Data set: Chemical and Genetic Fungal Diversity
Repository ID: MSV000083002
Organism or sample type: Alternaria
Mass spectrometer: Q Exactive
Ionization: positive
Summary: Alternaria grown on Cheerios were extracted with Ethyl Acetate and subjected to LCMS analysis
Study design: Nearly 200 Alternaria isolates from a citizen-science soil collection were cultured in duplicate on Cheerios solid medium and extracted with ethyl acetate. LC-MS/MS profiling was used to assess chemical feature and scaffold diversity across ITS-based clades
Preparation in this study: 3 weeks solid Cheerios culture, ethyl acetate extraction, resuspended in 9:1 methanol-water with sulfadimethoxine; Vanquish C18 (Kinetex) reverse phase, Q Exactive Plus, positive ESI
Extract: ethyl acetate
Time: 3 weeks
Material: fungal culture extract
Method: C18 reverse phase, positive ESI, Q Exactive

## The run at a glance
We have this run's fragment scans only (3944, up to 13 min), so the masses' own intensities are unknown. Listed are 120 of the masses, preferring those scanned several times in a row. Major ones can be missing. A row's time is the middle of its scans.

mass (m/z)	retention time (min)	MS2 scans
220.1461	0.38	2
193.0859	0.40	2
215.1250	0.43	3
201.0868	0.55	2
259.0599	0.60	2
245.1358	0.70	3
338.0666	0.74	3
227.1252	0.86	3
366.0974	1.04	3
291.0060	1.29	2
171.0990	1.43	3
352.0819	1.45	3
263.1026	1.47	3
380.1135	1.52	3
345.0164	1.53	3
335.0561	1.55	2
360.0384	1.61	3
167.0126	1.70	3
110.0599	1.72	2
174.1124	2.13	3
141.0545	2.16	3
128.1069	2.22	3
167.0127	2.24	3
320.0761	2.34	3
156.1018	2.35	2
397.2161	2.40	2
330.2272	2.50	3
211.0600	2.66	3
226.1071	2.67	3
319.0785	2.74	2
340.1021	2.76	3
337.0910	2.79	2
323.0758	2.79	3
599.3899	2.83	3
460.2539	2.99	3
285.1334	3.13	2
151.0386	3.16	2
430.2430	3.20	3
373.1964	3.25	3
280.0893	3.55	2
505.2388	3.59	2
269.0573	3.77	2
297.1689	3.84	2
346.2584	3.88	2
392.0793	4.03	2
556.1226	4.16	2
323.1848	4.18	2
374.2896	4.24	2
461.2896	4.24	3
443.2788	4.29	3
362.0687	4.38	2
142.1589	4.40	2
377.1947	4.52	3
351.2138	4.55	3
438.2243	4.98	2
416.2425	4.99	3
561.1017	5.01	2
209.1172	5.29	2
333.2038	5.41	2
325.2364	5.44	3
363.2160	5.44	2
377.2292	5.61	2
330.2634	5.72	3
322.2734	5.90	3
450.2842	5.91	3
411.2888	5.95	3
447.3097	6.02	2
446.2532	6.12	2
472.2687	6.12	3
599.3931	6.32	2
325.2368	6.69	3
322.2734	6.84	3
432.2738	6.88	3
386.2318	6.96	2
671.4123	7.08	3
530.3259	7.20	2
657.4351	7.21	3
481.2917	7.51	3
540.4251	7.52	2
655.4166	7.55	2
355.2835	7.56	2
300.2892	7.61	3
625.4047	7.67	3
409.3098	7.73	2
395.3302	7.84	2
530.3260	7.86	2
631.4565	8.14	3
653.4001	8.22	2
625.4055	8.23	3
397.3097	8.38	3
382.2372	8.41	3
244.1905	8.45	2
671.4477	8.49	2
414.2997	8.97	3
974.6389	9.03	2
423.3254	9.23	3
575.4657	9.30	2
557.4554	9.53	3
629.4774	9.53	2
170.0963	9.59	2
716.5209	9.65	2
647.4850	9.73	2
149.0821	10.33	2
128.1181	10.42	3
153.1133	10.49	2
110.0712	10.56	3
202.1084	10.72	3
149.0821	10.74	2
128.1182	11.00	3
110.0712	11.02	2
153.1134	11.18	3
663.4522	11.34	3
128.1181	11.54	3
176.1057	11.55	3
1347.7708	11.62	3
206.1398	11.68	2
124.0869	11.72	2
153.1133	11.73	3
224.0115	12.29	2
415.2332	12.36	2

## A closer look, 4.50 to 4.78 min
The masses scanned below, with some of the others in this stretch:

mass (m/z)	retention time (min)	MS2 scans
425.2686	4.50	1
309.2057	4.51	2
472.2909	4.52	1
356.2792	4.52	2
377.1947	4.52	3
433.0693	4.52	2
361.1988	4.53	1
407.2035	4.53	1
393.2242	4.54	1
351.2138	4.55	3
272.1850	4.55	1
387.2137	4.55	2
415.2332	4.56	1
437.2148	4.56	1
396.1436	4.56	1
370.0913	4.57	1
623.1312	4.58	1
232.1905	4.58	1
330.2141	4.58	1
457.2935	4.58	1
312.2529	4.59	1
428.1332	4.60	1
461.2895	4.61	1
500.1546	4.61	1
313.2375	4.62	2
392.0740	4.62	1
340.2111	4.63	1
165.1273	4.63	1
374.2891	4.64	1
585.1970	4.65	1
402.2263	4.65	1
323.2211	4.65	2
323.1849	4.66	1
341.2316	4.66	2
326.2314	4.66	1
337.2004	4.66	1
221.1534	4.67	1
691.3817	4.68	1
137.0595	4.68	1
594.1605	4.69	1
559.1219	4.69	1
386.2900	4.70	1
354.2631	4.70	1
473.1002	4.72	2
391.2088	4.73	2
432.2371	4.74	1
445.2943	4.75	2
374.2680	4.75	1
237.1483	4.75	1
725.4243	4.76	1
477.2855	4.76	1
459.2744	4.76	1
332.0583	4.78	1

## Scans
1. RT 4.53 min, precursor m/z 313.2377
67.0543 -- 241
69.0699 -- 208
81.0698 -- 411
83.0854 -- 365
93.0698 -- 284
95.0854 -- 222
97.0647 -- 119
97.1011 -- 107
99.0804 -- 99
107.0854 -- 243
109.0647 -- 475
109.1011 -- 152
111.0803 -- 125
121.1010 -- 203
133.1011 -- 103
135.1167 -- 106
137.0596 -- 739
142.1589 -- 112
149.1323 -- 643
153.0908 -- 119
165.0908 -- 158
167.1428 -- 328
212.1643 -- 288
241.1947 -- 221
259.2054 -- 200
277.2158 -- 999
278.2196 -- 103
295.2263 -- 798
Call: Precursor loses H2O to 295.2263, 2 H2O to 277.2158, 3 H2O to 259.2054. Likely formula C18H32O4 ([M+H]+, ion C18H33O4+).

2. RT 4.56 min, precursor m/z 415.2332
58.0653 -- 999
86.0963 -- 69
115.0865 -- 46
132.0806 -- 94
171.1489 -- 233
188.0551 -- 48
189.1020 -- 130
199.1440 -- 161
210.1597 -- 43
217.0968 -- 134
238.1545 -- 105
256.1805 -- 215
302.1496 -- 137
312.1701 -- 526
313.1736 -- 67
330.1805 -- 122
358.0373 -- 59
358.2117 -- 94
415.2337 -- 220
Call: Assigned product ions: 312.1701 C18H22N3O2+, 256.1805 C16H22N3+, 171.1489 C9H19N2O+, 58.0653 C3H8N+. [M+H]+, C22H30N4O4, CC(C)CC1NC(=O)C(C)N(C)C(=O)CNC(=O)C(=Cc2ccccc2)N(C)C1=O, Tentoxin [level 2] Stereochemistry is not determined. Compound class: Organic acids and derivatives / Carboxylic acids and derivatives.

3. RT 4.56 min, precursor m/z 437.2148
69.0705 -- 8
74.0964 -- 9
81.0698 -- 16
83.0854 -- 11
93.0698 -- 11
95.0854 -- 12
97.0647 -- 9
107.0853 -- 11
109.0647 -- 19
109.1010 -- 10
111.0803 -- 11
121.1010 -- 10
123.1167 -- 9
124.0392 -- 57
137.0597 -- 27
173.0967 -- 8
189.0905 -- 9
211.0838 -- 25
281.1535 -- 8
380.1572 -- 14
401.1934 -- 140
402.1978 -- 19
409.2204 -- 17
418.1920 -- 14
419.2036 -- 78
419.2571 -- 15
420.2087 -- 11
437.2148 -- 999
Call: Comes out with scan 2, and together they fit one molecule, C22H30N4O4, as [M+H]+ there and [M+Na]+ here. Going by this scan only: Precursor loses H2O to 419.2036, CO to 409.2204, 2 H2O to 401.1934. Best ion formula, uncertain: C21H34NaO8+. This scan alone may not settle the call.

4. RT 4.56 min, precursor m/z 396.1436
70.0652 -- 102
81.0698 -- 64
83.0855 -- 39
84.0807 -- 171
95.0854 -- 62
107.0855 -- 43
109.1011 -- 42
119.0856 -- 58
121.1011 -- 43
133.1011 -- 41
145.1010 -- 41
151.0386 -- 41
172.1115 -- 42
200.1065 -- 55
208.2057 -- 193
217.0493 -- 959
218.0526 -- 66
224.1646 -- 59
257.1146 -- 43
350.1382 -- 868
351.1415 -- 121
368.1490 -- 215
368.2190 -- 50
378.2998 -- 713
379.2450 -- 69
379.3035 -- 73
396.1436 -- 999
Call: Precursor loses CO to 368.1490, CH2O2 to 350.1382. Peaks explained: 350.1382 C21H20NO4+, 217.0493 C12H9O4+. Best ion formula, uncertain: C22H22NO6+.

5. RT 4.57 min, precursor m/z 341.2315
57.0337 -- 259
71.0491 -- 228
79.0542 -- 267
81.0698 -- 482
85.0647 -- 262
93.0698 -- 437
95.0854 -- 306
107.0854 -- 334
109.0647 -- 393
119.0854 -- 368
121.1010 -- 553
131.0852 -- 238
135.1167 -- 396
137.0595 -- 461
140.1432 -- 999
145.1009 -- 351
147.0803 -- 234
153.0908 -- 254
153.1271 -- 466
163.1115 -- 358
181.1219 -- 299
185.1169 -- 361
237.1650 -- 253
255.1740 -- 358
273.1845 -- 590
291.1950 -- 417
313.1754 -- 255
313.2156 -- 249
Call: Best ion formula, uncertain: C19H33O5+.

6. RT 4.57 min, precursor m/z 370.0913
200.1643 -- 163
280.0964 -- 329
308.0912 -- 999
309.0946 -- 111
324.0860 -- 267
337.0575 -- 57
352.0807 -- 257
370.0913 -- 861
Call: Fragments: 352.0807 C19H14NO6+, 324.0860 C18H14NO5+, 308.0912 C18H14NO4+, 280.0964 C17H14NO3+. Composition C19H16NO7+; not identified further.

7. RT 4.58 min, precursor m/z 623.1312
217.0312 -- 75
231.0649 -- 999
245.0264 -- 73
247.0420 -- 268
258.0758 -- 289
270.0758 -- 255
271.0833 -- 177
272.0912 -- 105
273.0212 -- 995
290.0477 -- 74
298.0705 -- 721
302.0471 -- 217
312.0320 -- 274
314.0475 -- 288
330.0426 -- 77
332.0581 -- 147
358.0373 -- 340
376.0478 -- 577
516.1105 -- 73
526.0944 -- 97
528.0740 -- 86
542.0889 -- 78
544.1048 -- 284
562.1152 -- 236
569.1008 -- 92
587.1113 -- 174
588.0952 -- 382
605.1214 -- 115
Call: Precursor loses H2O to 605.1214, H2O + NH3 to 588.0952, 2 H2O to 587.1113. Formula: undetermined. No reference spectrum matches.

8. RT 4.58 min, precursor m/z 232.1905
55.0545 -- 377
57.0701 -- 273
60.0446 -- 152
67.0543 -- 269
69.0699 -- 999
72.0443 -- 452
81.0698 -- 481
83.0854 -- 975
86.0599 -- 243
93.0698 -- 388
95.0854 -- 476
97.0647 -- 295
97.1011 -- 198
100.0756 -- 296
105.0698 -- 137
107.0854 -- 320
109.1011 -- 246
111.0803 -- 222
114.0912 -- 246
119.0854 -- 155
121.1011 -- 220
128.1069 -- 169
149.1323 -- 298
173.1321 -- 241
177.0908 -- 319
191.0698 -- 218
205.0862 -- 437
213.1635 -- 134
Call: Assigned ions: 95.0854 C7H11+, 93.0698 C7H9+, 83.0854 C6H11+, 81.0698 C6H9+, 72.0443 C3H6NO+, 69.0699 C5H9+. Likely formula C12H25NO3 ([M+H]+, ion C12H26NO3+).

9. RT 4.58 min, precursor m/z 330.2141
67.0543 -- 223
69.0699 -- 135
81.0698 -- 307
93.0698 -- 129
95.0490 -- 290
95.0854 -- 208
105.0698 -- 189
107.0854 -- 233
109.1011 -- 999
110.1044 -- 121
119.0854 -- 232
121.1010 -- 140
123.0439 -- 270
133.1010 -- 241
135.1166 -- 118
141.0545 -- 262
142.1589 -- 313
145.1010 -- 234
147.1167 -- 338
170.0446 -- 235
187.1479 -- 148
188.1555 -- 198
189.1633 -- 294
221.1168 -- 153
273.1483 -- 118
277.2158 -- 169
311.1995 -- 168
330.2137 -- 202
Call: By mass alone: 147.1167 C11H15+, 142.1589 C9H20N+, 109.1011 C8H13+, 95.0490 C6H7O+, 81.0698 C6H9+. Formula: undetermined. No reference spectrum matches.

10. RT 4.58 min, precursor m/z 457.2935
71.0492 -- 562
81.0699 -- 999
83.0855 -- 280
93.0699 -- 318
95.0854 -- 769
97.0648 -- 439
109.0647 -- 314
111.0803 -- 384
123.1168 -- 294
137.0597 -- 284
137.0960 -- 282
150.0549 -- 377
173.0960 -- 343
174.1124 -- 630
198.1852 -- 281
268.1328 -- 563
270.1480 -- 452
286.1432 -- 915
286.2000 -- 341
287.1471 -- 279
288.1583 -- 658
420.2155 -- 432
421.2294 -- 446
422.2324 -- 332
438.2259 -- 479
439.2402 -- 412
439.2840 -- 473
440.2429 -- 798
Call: Precursor loses H2O to 439.2840. By mass alone: 174.1124 C8H16NO3+, 97.0648 C6H9O+, 95.0854 C7H11+, 81.0699 C6H9+, 71.0492 C4H7O+. Formula: undetermined. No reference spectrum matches.

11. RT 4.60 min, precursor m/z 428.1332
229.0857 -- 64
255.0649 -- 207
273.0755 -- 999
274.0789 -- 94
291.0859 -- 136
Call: Composition C22H22NO8+; not identified further.

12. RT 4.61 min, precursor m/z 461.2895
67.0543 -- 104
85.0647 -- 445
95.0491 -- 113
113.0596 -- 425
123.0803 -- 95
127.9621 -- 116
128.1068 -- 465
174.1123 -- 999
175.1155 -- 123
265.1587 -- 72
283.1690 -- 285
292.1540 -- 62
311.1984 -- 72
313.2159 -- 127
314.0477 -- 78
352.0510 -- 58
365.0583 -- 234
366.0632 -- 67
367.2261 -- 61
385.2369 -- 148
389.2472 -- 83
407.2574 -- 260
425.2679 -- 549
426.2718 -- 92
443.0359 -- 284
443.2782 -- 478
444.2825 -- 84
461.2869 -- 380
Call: Precursor loses H2O to 443.2782, 2 H2O to 425.2679, 3 H2O to 407.2574. Likely formula C27H40O6 ([M+H]+, ion C27H41O6+). This scan alone may not settle the call.

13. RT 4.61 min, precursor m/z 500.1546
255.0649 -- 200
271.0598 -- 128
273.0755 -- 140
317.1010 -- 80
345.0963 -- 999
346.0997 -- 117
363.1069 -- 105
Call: Assigned ions: 345.0963 C18H17O7+, 273.0755 C15H13O5+, 271.0598 C15H11O5+, 255.0649 C15H11O4+. Best ion formula, uncertain: C25H26NO10+.

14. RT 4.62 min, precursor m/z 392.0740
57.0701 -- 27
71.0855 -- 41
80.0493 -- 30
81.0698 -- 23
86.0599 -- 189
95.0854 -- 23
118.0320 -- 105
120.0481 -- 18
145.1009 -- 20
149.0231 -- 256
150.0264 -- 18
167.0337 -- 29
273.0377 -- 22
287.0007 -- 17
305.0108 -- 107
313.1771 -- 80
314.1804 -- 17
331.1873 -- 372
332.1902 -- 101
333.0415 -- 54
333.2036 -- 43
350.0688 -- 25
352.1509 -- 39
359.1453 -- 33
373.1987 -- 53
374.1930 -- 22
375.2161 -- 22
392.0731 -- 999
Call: Composition C19H15NNaO7+; not identified further. Another ion of the same compound would help confirm this.

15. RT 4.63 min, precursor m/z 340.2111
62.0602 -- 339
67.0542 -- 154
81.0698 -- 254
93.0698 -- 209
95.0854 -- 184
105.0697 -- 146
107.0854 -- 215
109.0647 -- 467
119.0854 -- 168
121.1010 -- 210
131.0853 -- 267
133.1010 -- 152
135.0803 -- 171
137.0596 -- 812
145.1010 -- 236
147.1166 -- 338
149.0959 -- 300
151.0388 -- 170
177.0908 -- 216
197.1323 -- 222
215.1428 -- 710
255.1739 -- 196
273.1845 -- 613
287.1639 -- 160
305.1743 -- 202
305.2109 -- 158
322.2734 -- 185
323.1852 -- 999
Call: Composition C18H30NO5+; not identified further.

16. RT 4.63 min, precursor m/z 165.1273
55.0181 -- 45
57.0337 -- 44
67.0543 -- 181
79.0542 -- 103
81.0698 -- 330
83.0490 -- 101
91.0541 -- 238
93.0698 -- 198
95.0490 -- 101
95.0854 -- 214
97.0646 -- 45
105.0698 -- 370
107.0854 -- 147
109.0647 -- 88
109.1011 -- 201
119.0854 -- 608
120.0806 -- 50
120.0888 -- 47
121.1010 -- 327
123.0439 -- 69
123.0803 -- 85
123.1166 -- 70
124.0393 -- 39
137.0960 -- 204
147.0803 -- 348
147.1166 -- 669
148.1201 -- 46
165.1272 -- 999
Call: Composition C11H17O+; not identified further. Class: Organooxygen compounds.

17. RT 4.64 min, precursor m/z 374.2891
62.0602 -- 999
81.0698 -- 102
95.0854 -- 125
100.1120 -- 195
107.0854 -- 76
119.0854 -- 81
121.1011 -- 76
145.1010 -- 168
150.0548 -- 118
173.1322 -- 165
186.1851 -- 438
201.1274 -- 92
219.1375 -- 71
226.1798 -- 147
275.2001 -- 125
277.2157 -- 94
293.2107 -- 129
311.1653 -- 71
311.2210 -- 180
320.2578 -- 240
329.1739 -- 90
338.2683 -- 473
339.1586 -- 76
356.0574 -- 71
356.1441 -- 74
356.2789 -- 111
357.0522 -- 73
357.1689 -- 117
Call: Likely formula C20H39NO5 ([M+H]+, ion C20H40NO5+).

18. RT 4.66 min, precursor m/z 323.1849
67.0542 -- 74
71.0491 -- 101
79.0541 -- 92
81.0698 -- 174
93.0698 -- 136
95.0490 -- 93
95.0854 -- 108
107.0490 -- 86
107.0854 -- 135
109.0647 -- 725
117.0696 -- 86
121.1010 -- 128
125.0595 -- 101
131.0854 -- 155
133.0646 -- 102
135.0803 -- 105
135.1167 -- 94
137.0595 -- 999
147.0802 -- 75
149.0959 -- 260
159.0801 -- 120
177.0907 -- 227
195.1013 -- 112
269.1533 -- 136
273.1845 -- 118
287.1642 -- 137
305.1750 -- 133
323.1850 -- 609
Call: Composition C18H27O5+; not identified further.

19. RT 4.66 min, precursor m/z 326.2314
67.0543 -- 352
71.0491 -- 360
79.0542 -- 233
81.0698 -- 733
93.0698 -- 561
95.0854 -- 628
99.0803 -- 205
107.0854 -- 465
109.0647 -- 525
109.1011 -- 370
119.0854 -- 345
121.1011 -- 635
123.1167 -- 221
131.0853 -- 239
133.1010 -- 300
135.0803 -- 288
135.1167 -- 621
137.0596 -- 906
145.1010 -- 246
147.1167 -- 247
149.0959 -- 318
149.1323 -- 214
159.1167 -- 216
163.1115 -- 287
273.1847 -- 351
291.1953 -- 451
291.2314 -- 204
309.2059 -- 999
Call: Peaks explained: 309.2059 C18H29O4+, 137.0596 C8H9O2+, 81.0698 C6H9+. Likely formula C18H28O4 ([M+NH4]+, ion C18H32NO4+).

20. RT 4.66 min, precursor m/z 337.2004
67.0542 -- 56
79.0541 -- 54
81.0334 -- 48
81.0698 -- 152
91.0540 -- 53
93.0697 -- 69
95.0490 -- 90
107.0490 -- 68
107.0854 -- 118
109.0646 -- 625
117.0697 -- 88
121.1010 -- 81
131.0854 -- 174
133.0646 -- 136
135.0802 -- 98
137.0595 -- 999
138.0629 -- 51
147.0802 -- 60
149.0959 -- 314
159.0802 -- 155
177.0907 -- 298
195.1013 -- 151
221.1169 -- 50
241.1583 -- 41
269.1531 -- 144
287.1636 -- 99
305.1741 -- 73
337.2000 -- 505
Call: Composition C19H29O5+; not identified further.

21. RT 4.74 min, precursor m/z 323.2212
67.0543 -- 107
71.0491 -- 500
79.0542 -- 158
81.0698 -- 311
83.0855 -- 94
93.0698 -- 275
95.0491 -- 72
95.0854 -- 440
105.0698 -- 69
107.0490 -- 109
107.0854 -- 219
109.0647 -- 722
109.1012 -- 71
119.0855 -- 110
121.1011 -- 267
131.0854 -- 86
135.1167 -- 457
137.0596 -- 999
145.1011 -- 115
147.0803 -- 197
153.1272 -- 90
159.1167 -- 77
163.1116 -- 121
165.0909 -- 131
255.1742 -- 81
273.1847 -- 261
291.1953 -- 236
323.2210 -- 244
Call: Composition C19H31O4+; not identified further.

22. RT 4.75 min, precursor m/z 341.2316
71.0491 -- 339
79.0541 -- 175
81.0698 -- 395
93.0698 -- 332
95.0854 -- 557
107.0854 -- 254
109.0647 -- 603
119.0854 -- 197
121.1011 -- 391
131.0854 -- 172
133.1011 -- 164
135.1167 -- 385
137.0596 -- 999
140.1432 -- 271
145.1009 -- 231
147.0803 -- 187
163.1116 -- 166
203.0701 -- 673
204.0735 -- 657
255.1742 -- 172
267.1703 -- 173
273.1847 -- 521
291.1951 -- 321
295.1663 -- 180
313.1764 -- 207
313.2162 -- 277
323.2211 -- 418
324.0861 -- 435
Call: Precursor loses H2O to 323.2211. Likely formula C19H32O5 ([M+H]+, ion C19H33O5+).

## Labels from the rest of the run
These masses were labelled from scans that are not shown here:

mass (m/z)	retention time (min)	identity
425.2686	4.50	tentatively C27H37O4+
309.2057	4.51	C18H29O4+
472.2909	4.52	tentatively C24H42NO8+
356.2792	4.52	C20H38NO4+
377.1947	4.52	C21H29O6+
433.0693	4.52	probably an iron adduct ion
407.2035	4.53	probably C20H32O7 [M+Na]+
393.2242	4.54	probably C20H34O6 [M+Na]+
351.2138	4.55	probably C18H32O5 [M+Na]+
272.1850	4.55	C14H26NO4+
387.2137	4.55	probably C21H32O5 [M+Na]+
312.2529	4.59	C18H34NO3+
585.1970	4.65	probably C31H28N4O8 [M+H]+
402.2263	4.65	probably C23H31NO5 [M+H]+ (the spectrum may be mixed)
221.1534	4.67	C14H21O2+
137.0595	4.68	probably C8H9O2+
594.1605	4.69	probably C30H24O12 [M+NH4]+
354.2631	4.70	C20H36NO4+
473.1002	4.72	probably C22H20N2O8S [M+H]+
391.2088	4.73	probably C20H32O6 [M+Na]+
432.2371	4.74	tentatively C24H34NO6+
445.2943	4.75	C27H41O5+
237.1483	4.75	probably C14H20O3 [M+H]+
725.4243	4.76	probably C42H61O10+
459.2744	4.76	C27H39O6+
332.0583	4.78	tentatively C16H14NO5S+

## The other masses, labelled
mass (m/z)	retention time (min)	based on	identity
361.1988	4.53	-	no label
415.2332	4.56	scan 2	putatively Tentoxin or an isomer, C22H30N4O4 [M+H]+
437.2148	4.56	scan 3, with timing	tentatively C21H34NaO8+, though it may just be [M+Na]+ of the molecule that gives 415.2332 (putatively Tentoxin or an isomer)
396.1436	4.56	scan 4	tentatively C22H22NO6+
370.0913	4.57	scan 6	C19H16NO7+
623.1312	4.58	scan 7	no label
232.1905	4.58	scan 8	probably C12H25NO3 [M+H]+
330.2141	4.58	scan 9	no label
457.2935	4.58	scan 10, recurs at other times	no label (perhaps background, or a peak's tail)
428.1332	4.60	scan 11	C22H22NO8+
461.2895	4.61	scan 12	probably C27H40O6 [M+H]+
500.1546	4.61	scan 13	tentatively C25H26NO10+
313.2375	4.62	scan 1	probably C18H32O4 [M+H]+
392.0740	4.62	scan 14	probably C19H15NNaO7+
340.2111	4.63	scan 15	C18H30NO5+
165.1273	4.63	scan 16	C11H17O+
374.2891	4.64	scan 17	probably C20H39NO5 [M+H]+
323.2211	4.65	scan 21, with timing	probably [M+H-H2O]+ of the molecule that gives 341.2316 (C19H32O5)
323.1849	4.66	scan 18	C18H27O5+
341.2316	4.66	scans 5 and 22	probably C19H32O5 [M+H]+
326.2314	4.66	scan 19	probably C18H28O4 [M+NH4]+
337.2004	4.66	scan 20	C19H29O5+
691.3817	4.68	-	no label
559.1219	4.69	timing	probably [M+H-H2O]+ of the molecule that gives 594.1605 (C30H24O12)
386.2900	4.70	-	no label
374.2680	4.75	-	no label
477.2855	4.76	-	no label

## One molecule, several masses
- At 4.66 min, 2 masses probably come from one molecule, C19H32O5: 341.2316 [M+H]+ and 323.2211 [M+H-H2O]+.
- At 4.69 min, 2 masses probably come from one molecule, C30H24O12: 594.1605 [M+NH4]+ and 559.1219 [M+H-H2O]+.